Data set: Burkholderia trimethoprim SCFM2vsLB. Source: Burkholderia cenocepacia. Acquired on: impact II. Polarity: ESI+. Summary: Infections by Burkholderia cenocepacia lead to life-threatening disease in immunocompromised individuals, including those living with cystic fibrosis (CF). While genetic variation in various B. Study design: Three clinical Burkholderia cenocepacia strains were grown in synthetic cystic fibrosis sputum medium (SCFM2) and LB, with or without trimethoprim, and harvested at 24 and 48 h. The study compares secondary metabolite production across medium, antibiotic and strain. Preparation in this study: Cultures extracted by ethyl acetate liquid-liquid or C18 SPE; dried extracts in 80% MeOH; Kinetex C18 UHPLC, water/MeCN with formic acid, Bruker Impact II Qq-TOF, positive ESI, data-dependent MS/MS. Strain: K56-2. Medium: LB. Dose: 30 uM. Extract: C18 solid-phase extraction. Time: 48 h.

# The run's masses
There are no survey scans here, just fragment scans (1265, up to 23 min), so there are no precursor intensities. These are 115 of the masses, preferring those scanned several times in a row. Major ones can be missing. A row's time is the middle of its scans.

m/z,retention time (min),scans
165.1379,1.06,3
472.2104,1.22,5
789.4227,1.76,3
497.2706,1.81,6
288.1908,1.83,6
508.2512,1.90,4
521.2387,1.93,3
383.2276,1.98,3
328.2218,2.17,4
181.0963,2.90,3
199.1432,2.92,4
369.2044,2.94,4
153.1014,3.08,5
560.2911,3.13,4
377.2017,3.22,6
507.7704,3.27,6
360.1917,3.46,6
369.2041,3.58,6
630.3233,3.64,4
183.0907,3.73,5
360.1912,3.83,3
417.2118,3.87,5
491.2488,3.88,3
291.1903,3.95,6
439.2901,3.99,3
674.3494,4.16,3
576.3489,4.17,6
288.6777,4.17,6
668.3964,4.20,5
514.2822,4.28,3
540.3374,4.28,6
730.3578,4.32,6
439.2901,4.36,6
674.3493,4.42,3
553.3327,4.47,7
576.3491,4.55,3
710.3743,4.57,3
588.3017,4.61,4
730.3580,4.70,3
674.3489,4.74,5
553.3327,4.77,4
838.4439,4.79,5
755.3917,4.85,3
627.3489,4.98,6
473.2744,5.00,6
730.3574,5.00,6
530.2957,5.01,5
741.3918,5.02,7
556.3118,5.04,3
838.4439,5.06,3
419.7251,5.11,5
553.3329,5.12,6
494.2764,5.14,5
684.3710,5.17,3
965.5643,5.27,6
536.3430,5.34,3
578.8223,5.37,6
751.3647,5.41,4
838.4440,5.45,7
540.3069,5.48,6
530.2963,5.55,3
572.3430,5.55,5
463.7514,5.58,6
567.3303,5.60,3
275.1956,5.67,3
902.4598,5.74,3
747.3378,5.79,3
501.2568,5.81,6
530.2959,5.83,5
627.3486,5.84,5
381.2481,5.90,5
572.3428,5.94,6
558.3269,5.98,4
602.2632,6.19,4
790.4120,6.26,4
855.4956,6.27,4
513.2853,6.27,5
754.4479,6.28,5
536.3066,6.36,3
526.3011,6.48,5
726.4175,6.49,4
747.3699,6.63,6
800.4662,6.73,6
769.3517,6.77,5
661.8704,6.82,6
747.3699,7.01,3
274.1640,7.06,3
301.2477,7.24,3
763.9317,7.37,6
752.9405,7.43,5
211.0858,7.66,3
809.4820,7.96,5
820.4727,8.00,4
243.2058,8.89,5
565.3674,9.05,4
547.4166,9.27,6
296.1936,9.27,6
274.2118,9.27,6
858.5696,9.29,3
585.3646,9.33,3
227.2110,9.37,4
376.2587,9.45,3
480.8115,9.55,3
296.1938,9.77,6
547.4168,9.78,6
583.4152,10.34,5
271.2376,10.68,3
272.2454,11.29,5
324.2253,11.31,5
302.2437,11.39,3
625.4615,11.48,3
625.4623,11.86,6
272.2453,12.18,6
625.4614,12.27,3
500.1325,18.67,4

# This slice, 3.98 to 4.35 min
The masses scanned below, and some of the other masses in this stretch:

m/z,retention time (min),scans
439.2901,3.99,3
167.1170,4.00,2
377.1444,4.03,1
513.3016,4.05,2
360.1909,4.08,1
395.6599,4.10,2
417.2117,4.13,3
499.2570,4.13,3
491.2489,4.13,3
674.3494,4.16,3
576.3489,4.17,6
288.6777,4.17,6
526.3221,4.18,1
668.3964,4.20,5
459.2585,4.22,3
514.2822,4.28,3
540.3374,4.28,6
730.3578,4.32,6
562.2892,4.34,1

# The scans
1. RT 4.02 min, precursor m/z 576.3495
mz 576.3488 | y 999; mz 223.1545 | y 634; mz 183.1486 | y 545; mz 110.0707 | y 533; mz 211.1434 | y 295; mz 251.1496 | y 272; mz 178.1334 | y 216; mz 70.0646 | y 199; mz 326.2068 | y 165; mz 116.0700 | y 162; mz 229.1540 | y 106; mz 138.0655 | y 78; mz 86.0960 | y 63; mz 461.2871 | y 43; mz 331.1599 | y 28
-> C28H46N7O6+; most likely C28H45N7O6 as [M+H]+. No structure assigned. Confidence 1.00. Likely class: Polypeptides.
Assigned peaks: 70.0646 C4H8N+; 86.0960 C5H12N+; 110.0707 C5H8N3+; 116.0700 C5H10NO2+; 138.0655 C6H8N3O+; 178.1334 C10H16N3+; 183.1486 C10H19N2O+; 211.1434 C11H19N2O2+; 229.1540 C11H21N2O3+; 576.3488 C28H46N7O6+ precursor

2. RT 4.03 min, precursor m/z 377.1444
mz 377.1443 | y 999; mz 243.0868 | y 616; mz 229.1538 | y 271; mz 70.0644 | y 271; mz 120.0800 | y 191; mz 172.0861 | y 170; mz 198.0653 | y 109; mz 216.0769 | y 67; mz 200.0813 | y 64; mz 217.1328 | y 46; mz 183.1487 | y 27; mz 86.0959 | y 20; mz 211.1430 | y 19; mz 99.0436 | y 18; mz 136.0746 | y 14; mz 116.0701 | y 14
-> Likely Riboflavin, Cc1cc2nc3c(=O)[nH]c(=O)nc-3n(CC(O)C(O)C(O)CO)c2cc1C (C17H20N4O6, [M+H]+). Confidence 0.81. Likely class: Pteridines and derivatives.
Assigned peaks: 70.0644 C4H8N+; 120.0800 C8H10N+; 172.0861 C10H10N3+; 198.0653 C11H8N3O+; 200.0813 C11H10N3O+; 216.0769 C11H10N3O2+; 217.1328 C13H17N2O+; 377.1443 C17H21N4O6+ precursor
Chance of each structure for C17H20N4O6 [M+H]+: Riboflavin, Cc1cc2nc3c(=O)[nH]c(=O)nc-3n(CC(O)C(O)C(O)CO)c2cc1C: 0.81; Cc1cc2nc3[nH]c(=O)n(CC(O)C(O)C(O)CO)c(=O)c3nc2cc1C: 0.03; Cc1cccc2c1nc1c(=O)n(C)c(=O)nc-1n2CC(O)C(O)C(O)CO: 0.03; other: 0.13

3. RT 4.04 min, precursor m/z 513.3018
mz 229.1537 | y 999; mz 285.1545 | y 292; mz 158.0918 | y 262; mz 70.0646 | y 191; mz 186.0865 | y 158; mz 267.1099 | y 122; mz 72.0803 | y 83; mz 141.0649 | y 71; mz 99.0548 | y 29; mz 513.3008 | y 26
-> C23H41N6O7+; most likely C23H40N6O7 as [M+H]+. No structure assigned. Confidence 0.92.
Assigned peaks: 70.0646 C4H8N+; 72.0803 C4H10N+; 141.0649 C6H9N2O2+; 158.0918 C6H12N3O2+; 186.0865 C7H12N3O3+; 229.1537 C11H21N2O3+; 285.1545 C12H21N4O4+; 513.3008 C23H41N6O7+ precursor
Chance of each structure for C23H40N6O7 [M+H]+: CCC(C)C(NC(=O)C1CCCN1C(=O)C(NC(=O)C(C)NC(=O)C(N)CC(N)=O)C(C)C)C(=O)O (in silico): 0.10; CC(C)CC(NC(=O)C1CCCN1C(=O)C(NC(=O)C(C)NC(=O)C(N)CC(N)=O)C(C)C)C(=O)O (in silico): 0.04; other: 0.86

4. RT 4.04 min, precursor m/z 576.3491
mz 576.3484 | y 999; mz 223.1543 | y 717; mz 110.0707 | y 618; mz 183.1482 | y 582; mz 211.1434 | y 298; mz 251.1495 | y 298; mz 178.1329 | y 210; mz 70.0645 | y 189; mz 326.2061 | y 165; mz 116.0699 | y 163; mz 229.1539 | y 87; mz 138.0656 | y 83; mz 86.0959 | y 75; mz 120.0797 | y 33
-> C28H46N7O6+; most likely C28H45N7O6 as [M+H]+. No structure assigned. Confidence 1.00. Likely class: Polypeptides.
Assigned peaks: 70.0645 C4H8N+; 86.0959 C5H12N+; 110.0707 C5H8N3+; 116.0699 C5H10NO2+; 120.0797 C8H10N+; 138.0656 C6H8N3O+; 178.1329 C10H16N3+; 183.1482 C10H19N2O+; 211.1434 C11H19N2O2+; 229.1539 C11H21N2O3+; 576.3484 C28H46N7O6+ precursor

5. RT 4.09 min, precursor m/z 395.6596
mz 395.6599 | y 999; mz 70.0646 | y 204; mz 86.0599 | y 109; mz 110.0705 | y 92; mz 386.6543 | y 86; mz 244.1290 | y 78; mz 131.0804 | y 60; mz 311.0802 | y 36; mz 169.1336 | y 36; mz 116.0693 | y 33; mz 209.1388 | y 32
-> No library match. No confident formula. Fragments with one fitting formula: 116.0693 C5H10NO2+, 86.0599 C4H8NO+, 70.0646 C4H8N+. Commonly read as 70.0646 (proline immonium), though other structures fit.

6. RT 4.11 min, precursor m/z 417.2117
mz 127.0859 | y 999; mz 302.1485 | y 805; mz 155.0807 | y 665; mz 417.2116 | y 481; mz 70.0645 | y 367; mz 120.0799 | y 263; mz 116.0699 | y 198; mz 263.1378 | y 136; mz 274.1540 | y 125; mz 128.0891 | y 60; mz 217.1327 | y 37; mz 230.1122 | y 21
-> C21H29N4O5+; most likely C21H28N4O5 as [M+H]+. No structure assigned. Confidence 1.00. Likely class: Polypeptides.
Assigned peaks: 70.0645 C4H8N+; 116.0699 C5H10NO2+; 120.0799 C8H10N+; 127.0859 C6H11N2O+; 155.0807 C7H11N2O2+; 263.1378 C14H19N2O3+; 274.1540 C15H20N3O2+; 302.1485 C16H20N3O3+; 417.2116 C21H29N4O5+ precursor
Chance of each structure for C21H28N4O5 [M+H]+: NCC(=O)N1CCCC1C(=O)NC(Cc1ccccc1)C(=O)N1CCCC1C(=O)O (in silico): 0.21; other: 0.79

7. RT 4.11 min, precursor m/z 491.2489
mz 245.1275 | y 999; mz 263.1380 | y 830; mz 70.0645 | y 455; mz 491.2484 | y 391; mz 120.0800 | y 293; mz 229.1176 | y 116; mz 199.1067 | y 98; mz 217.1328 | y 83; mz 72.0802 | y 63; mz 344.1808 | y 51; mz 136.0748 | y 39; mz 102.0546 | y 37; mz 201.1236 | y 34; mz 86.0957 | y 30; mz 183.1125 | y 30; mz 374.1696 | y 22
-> C24H35N4O7+; most likely C24H34N4O7 as [M+H]+. No structure assigned. Confidence 0.92.
Assigned peaks: 70.0645 C4H8N+; 72.0802 C4H10N+; 120.0800 C8H10N+; 199.1067 C9H15N2O3+; 217.1328 C13H17N2O+; 229.1176 C10H17N2O4+; 245.1275 C14H17N2O2+; 263.1380 C14H19N2O3+; 491.2484 C24H35N4O7+ precursor
Chance of each structure for C24H34N4O7 [M+H]+: CC(C)C(NC(=O)C(CCC(=O)O)NC(=O)C1CCCN1C(=O)C(N)Cc1ccccc1)C(=O)O (in silico): 0.08; CC(C)C(N)C(=O)NC(CCC(=O)O)C(=O)N1CCCC1C(=O)NC(Cc1ccccc1)C(=O)O (in silico): 0.05; other: 0.87

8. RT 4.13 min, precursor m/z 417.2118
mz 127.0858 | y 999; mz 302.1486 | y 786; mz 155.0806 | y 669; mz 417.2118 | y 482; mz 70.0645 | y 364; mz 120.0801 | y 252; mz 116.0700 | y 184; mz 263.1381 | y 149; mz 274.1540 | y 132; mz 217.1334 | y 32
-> C21H29N4O5+; most likely C21H28N4O5 as [M+H]+. No structure assigned. Confidence 1.00. Likely class: Polypeptides.
Assigned peaks: 70.0645 C4H8N+; 116.0700 C5H10NO2+; 120.0801 C8H10N+; 127.0858 C6H11N2O+; 155.0806 C7H11N2O2+; 263.1381 C14H19N2O3+; 274.1540 C15H20N3O2+; 302.1486 C16H20N3O3+; 417.2118 C21H29N4O5+ precursor
Chance of each structure for C21H28N4O5 [M+H]+: NCC(=O)N1CCCC1C(=O)NC(Cc1ccccc1)C(=O)N1CCCC1C(=O)O (in silico): 0.21; other: 0.79

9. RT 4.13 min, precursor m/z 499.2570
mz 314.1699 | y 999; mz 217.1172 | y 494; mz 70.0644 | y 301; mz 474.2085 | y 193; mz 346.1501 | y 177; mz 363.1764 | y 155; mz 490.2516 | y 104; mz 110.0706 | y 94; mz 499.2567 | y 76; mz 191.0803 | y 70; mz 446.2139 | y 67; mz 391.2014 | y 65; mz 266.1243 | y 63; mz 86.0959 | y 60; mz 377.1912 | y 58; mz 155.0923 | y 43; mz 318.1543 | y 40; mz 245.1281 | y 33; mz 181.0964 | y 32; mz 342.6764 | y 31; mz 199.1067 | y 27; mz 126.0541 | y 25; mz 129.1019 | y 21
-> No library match. No confident formula. Fragments with one fitting formula: 86.0959 C5H12N+, 70.0644 C4H8N+. Commonly read as 70.0644 (proline immonium), though other structures fit.

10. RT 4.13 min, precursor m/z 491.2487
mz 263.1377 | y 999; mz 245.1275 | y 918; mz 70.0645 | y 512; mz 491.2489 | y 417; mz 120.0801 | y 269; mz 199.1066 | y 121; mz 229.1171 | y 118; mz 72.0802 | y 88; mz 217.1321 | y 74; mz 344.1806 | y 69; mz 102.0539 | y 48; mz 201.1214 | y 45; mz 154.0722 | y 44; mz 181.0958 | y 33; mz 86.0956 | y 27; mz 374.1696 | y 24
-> C24H35N4O7+; most likely C24H34N4O7 as [M+H]+. No structure assigned. Confidence 0.92.
Assigned peaks: 70.0645 C4H8N+; 72.0802 C4H10N+; 102.0539 C4H8NO2+; 120.0801 C8H10N+; 199.1066 C9H15N2O3+; 201.1214 C9H17N2O3+; 217.1321 C13H17N2O+; 229.1171 C10H17N2O4+; 245.1275 C14H17N2O2+; 263.1377 C14H19N2O3+; 491.2489 C24H35N4O7+ precursor
Chance of each structure for C24H34N4O7 [M+H]+: CC(C)C(NC(=O)C(CCC(=O)O)NC(=O)C1CCCN1C(=O)C(N)Cc1ccccc1)C(=O)O (in silico): 0.08; CC(C)C(N)C(=O)NC(CCC(=O)O)C(=O)N1CCCC1C(=O)NC(Cc1ccccc1)C(=O)O (in silico): 0.05; other: 0.87

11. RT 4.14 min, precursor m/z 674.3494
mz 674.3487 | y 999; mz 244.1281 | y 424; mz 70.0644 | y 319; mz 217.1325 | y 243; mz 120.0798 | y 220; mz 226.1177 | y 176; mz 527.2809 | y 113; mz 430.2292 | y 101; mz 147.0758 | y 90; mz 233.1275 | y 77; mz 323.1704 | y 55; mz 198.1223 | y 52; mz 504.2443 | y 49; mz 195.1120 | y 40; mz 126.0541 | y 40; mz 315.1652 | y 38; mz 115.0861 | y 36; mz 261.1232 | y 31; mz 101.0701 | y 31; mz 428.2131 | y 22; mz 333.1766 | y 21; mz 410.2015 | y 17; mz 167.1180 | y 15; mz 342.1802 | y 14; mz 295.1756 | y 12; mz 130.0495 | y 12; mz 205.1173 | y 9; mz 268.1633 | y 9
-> Tentatively CC(C)C(NC(=O)C(CO)NC(=O)C(CCC(N)=O)NC(=O)C1CCCN1C(=O)C1CCCN1C(=O)C(N)Cc1ccccc1)C(=O)O or a related isomer (C32H47N7O9, [M+H]+). Confidence 0.52. Likely class: Polypeptides.
Assigned peaks: 70.0644 C4H8N+; 101.0701 C4H9N2O+; 115.0861 C5H11N2O+; 120.0798 C8H10N+; 126.0541 C6H8NO2+; 147.0758 C5H11N2O3+; 195.1120 C10H15N2O2+; 198.1223 C9H16N3O2+; 217.1325 C13H17N2O+; 226.1177 C10H16N3O3+; 233.1275 C13H17N2O2+; 674.3487 C32H48N7O9+ precursor
Chance of each structure for C32H47N7O9 [M+H]+: CC(C)C(NC(=O)C(CO)NC(=O)C(CCC(N)=O)NC(=O)C1CCCN1C(=O)C1CCCN1C(=O)C(N)Cc1ccccc1)C(=O)O: 0.27; CC(N)C(=O)NC(C(=O)N1CCCC1C(=O)NC(Cc1ccc(O)cc1)C(=O)N1CCCC1C(=O)NC(CCC(N)=O)C(=O)O)C(C)C: 0.05; CC(C)C(NC(=O)C1CCCN1C(=O)C(N)Cc1ccccc1)C(=O)NC(CO)C(=O)N1CCCC1C(=O)NC(CCC(N)=O)C(=O)O (in silico): 0.04; other: 0.64

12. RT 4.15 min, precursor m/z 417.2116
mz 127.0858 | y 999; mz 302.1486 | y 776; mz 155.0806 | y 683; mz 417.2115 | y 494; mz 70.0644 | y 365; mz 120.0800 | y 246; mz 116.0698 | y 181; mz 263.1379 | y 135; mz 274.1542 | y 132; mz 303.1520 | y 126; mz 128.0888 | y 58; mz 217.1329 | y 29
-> C21H29N4O5+; most likely C21H28N4O5 as [M+H]+. No structure assigned. Confidence 0.99. Likely class: Polypeptides.
Assigned peaks: 70.0644 C4H8N+; 116.0698 C5H10NO2+; 120.0800 C8H10N+; 127.0858 C6H11N2O+; 155.0806 C7H11N2O2+; 263.1379 C14H19N2O3+; 274.1542 C15H20N3O2+; 302.1486 C16H20N3O3+; 417.2115 C21H29N4O5+ precursor
Chance of each structure for C21H28N4O5 [M+H]+: NCC(=O)N1CCCC1C(=O)NC(Cc1ccccc1)C(=O)N1CCCC1C(=O)O (in silico): 0.21; other: 0.79

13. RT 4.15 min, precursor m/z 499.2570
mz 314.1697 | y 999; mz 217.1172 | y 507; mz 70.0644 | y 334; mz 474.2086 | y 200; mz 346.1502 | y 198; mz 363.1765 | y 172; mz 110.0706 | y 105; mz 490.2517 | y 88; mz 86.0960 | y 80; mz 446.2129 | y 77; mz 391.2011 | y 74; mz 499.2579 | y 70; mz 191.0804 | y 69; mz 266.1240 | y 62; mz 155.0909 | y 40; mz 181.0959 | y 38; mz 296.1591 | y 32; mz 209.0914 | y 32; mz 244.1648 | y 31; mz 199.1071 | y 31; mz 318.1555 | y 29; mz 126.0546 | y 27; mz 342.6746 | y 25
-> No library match. No confident formula. Fragments with one fitting formula: 86.0960 C5H12N+, 70.0644 C4H8N+. Commonly read as 70.0644 (proline immonium), though other structures fit.

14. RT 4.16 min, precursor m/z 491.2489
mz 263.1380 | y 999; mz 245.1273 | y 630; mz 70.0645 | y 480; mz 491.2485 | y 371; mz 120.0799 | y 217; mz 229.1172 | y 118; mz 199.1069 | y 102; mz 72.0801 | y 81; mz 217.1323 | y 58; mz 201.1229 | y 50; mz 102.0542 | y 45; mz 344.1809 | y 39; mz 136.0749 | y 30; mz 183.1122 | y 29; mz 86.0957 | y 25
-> C24H35N4O7+; most likely C24H34N4O7 as [M+H]+. No structure assigned. Confidence 0.93.
Assigned peaks: 70.0645 C4H8N+; 72.0801 C4H10N+; 102.0542 C4H8NO2+; 120.0799 C8H10N+; 199.1069 C9H15N2O3+; 201.1229 C9H17N2O3+; 217.1323 C13H17N2O+; 229.1172 C10H17N2O4+; 245.1273 C14H17N2O2+; 263.1380 C14H19N2O3+; 491.2485 C24H35N4O7+ precursor
Chance of each structure for C24H34N4O7 [M+H]+: CC(C)C(NC(=O)C(CCC(=O)O)NC(=O)C1CCCN1C(=O)C(N)Cc1ccccc1)C(=O)O (in silico): 0.08; CC(C)C(N)C(=O)NC(CCC(=O)O)C(=O)N1CCCC1C(=O)NC(Cc1ccccc1)C(=O)O (in silico): 0.05; other: 0.87

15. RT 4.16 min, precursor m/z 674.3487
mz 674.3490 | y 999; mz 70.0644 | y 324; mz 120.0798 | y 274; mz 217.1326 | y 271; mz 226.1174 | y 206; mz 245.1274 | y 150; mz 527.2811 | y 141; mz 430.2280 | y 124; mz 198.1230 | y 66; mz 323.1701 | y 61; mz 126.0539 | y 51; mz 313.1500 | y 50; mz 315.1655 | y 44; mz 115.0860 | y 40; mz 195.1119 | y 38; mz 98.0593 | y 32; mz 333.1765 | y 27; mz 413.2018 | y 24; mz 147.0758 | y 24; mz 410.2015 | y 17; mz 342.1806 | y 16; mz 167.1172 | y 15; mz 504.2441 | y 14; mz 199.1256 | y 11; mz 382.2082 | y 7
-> Likely CC(C)C(NC(=O)C(CO)NC(=O)C(CCC(N)=O)NC(=O)C1CCCN1C(=O)C1CCCN1C(=O)C(N)Cc1ccccc1)C(=O)O or a close isomer (C32H47N7O9, [M+H]+). Confidence 0.76. Likely class: Polypeptides.
Assigned peaks: 70.0644 C4H8N+; 98.0593 C5H8NO+; 115.0860 C5H11N2O+; 120.0798 C8H10N+; 126.0539 C6H8NO2+; 147.0758 C5H11N2O3+; 167.1172 C9H15N2O+; 195.1119 C10H15N2O2+; 198.1230 C9H16N3O2+; 217.1326 C13H17N2O+; 226.1174 C10H16N3O3+; 245.1274 C14H17N2O2+; 674.3490 C32H48N7O9+ precursor

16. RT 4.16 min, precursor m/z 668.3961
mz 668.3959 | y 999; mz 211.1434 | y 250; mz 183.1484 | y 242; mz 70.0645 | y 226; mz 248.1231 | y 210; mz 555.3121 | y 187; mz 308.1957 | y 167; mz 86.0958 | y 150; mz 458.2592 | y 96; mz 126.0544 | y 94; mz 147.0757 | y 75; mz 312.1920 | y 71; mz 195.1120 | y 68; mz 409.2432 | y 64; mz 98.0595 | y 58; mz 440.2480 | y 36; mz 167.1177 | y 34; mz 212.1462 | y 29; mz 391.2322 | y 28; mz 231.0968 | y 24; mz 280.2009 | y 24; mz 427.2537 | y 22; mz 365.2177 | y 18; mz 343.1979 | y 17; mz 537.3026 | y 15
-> C31H54N7O9+; most likely C31H53N7O9 as [M+H]+. No structure assigned. Confidence 0.93. Likely class: Polypeptides.
Assigned peaks: 70.0645 C4H8N+; 86.0958 C5H12N+; 98.0595 C5H8NO+; 126.0544 C6H8NO2+; 147.0757 C5H11N2O3+; 167.1177 C9H15N2O+; 183.1484 C10H19N2O+; 195.1120 C10H15N2O2+; 211.1434 C11H19N2O2+; 280.2009 C15H26N3O2+; 668.3959 C31H54N7O9+ precursor

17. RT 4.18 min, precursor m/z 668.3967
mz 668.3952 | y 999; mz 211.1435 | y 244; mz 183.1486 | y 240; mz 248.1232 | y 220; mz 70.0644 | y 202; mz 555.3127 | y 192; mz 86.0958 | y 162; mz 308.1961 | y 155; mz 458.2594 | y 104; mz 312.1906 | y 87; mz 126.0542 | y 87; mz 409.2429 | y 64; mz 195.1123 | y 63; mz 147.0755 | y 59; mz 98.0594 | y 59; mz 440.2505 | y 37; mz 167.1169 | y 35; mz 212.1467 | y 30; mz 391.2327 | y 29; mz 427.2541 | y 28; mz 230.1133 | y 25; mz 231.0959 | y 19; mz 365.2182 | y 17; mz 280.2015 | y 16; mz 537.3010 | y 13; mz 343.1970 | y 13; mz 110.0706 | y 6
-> C31H54N7O9+; most likely C31H53N7O9 as [M+H]+. No structure assigned. Confidence 0.93. Likely class: Polypeptides.
Assigned peaks: 70.0644 C4H8N+; 86.0958 C5H12N+; 98.0594 C5H8NO+; 126.0542 C6H8NO2+; 147.0755 C5H11N2O3+; 167.1169 C9H15N2O+; 183.1486 C10H19N2O+; 195.1123 C10H15N2O2+; 211.1435 C11H19N2O2+; 440.2505 C20H34N5O6+; 668.3952 C31H54N7O9+ precursor

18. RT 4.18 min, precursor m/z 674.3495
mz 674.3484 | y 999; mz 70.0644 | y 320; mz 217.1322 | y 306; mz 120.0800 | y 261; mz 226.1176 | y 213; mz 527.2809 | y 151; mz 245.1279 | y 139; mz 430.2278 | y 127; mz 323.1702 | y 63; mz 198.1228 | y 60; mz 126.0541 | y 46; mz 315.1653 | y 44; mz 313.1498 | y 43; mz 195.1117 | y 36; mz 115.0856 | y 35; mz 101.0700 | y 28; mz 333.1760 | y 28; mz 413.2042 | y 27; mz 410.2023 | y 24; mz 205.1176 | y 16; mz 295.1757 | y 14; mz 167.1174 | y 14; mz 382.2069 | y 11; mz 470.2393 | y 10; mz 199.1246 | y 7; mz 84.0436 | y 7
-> Likely CC(C)C(NC(=O)C(CO)NC(=O)C(CCC(N)=O)NC(=O)C1CCCN1C(=O)C1CCCN1C(=O)C(N)Cc1ccccc1)C(=O)O or a close isomer (C32H47N7O9, [M+H]+). Confidence 0.76. Likely class: Polypeptides.
Assigned peaks: 70.0644 C4H8N+; 101.0700 C4H9N2O+; 115.0856 C5H11N2O+; 120.0800 C8H10N+; 126.0541 C6H8NO2+; 167.1174 C9H15N2O+; 195.1117 C10H15N2O2+; 198.1228 C9H16N3O2+; 217.1322 C13H17N2O+; 226.1176 C10H16N3O3+; 245.1279 C14H17N2O2+; 674.3484 C32H48N7O9+ precursor

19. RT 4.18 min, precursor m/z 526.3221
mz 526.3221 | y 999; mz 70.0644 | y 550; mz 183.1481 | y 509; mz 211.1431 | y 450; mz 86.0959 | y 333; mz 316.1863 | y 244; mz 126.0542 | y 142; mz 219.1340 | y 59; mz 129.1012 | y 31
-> C25H44N5O7+; most likely C25H43N5O7 as [M+H]+. No structure assigned. Confidence 0.97. Likely class: Polypeptides.
Assigned peaks: 70.0644 C4H8N+; 86.0959 C5H12N+; 126.0542 C6H8NO2+; 129.1012 C6H13N2O+; 183.1481 C10H19N2O+; 211.1431 C11H19N2O2+; 219.1340 C9H19N2O4+; 526.3221 C25H44N5O7+ precursor
Chance of each structure for C25H43N5O7 [M+H]+: CCC(C)C(N)C(=O)N1CCCC1C(=O)N1CCCC1C(=O)NC(C(=O)NC(C(=O)O)C(C)C)C(C)O (in silico): 0.07; CC(C)CC(N)C(=O)N1CCCC1C(=O)N1CCCC1C(=O)NC(C(=O)NC(C(=O)O)C(C)C)C(C)O (in silico): 0.05; other: 0.88

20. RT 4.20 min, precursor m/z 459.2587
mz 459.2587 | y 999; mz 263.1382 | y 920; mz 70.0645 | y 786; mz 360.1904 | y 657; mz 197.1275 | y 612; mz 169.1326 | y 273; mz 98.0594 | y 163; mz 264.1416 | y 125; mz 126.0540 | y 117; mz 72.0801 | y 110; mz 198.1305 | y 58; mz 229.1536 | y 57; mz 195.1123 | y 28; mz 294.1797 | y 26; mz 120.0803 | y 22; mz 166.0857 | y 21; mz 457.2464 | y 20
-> C24H35N4O5+; most likely C24H34N4O5 as [M+H]+. No structure assigned. Confidence 1.00. Likely class: Polypeptides.
Assigned peaks: 70.0645 C4H8N+; 72.0801 C4H10N+; 98.0594 C5H8NO+; 126.0540 C6H8NO2+; 169.1326 C9H17N2O+; 197.1275 C10H17N2O2+; 229.1536 C11H21N2O3+; 263.1382 C14H19N2O3+; 360.1904 C19H26N3O4+ loss of C5H9NO; 459.2587 C24H35N4O5+ precursor
Chance of each structure for C24H34N4O5 [M+H]+: CC(C)C(N)C(=O)N1CCCC1C(=O)N1CCCC1C(=O)NC(Cc1ccccc1)C(=O)O (in silico): 0.22; other: 0.78

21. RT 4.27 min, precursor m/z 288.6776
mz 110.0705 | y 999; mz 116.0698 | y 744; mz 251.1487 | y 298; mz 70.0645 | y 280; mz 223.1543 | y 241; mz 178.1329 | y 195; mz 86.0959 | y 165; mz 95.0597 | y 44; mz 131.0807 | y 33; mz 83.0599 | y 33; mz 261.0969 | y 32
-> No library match. No confident formula. Fragments with one fitting formula: 86.0959 C5H12N+, 70.0645 C4H8N+. Commonly read as 86.0959 (leucine or isoleucine immonium), 70.0645 (proline immonium), though other structures fit.

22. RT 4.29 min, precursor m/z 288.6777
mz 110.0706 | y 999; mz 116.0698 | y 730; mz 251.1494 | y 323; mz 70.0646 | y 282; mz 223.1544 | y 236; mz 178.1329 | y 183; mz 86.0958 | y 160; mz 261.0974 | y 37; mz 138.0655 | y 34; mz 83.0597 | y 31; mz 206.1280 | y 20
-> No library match. No confident formula. Fragments with one fitting formula: 86.0958 C5H12N+, 70.0646 C4H8N+. Commonly read as 86.0958 (leucine or isoleucine immonium), 70.0646 (proline immonium), though other structures fit.

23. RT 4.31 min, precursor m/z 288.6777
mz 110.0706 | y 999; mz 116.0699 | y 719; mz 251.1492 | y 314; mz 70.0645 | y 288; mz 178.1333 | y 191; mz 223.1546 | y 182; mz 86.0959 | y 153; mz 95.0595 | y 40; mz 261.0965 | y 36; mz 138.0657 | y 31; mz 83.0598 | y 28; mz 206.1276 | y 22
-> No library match. No confident formula. Fragments with one fitting formula: 86.0959 C5H12N+, 70.0645 C4H8N+. Commonly read as 86.0959 (leucine or isoleucine immonium), 70.0645 (proline immonium), though other structures fit.

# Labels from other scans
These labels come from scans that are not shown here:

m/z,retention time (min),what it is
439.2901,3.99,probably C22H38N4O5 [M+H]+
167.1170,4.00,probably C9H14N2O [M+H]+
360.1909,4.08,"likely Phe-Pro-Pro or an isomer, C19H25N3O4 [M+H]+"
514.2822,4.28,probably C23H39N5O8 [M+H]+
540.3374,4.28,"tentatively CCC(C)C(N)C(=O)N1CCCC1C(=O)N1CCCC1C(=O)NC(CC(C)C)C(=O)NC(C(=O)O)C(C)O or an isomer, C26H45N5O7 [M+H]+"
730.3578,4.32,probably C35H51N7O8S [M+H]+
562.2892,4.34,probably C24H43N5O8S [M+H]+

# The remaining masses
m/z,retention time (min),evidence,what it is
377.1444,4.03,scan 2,"likely Riboflavin, C17H20N4O6 [M+H]+"
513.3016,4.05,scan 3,probably C23H40N6O7 [M+H]+
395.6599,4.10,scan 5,unknown
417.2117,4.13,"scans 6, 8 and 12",probably C21H28N4O5 [M+H]+
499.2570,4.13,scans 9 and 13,unknown
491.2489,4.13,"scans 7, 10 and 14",probably C24H34N4O7 [M+H]+
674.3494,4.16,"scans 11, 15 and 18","likely CC(C)C(NC(=O)C(CO)NC(=O)C(CCC(N)=O)NC(=O)C1CCCN1C(=O)C1CCCN1C(=O)C(N)Cc1ccccc1)C(=O)O or an isomer, C32H47N7O9 [M+H]+"
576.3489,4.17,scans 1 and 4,probably C28H45N7O6 [M+H]+
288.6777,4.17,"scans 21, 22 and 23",unknown
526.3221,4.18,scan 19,probably C25H43N5O7 [M+H]+
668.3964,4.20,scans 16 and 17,probably C31H53N7O9 [M+H]+
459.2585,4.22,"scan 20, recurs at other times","probably C24H34N4O5 [M+H]+ (perhaps background, or a peak's tail)"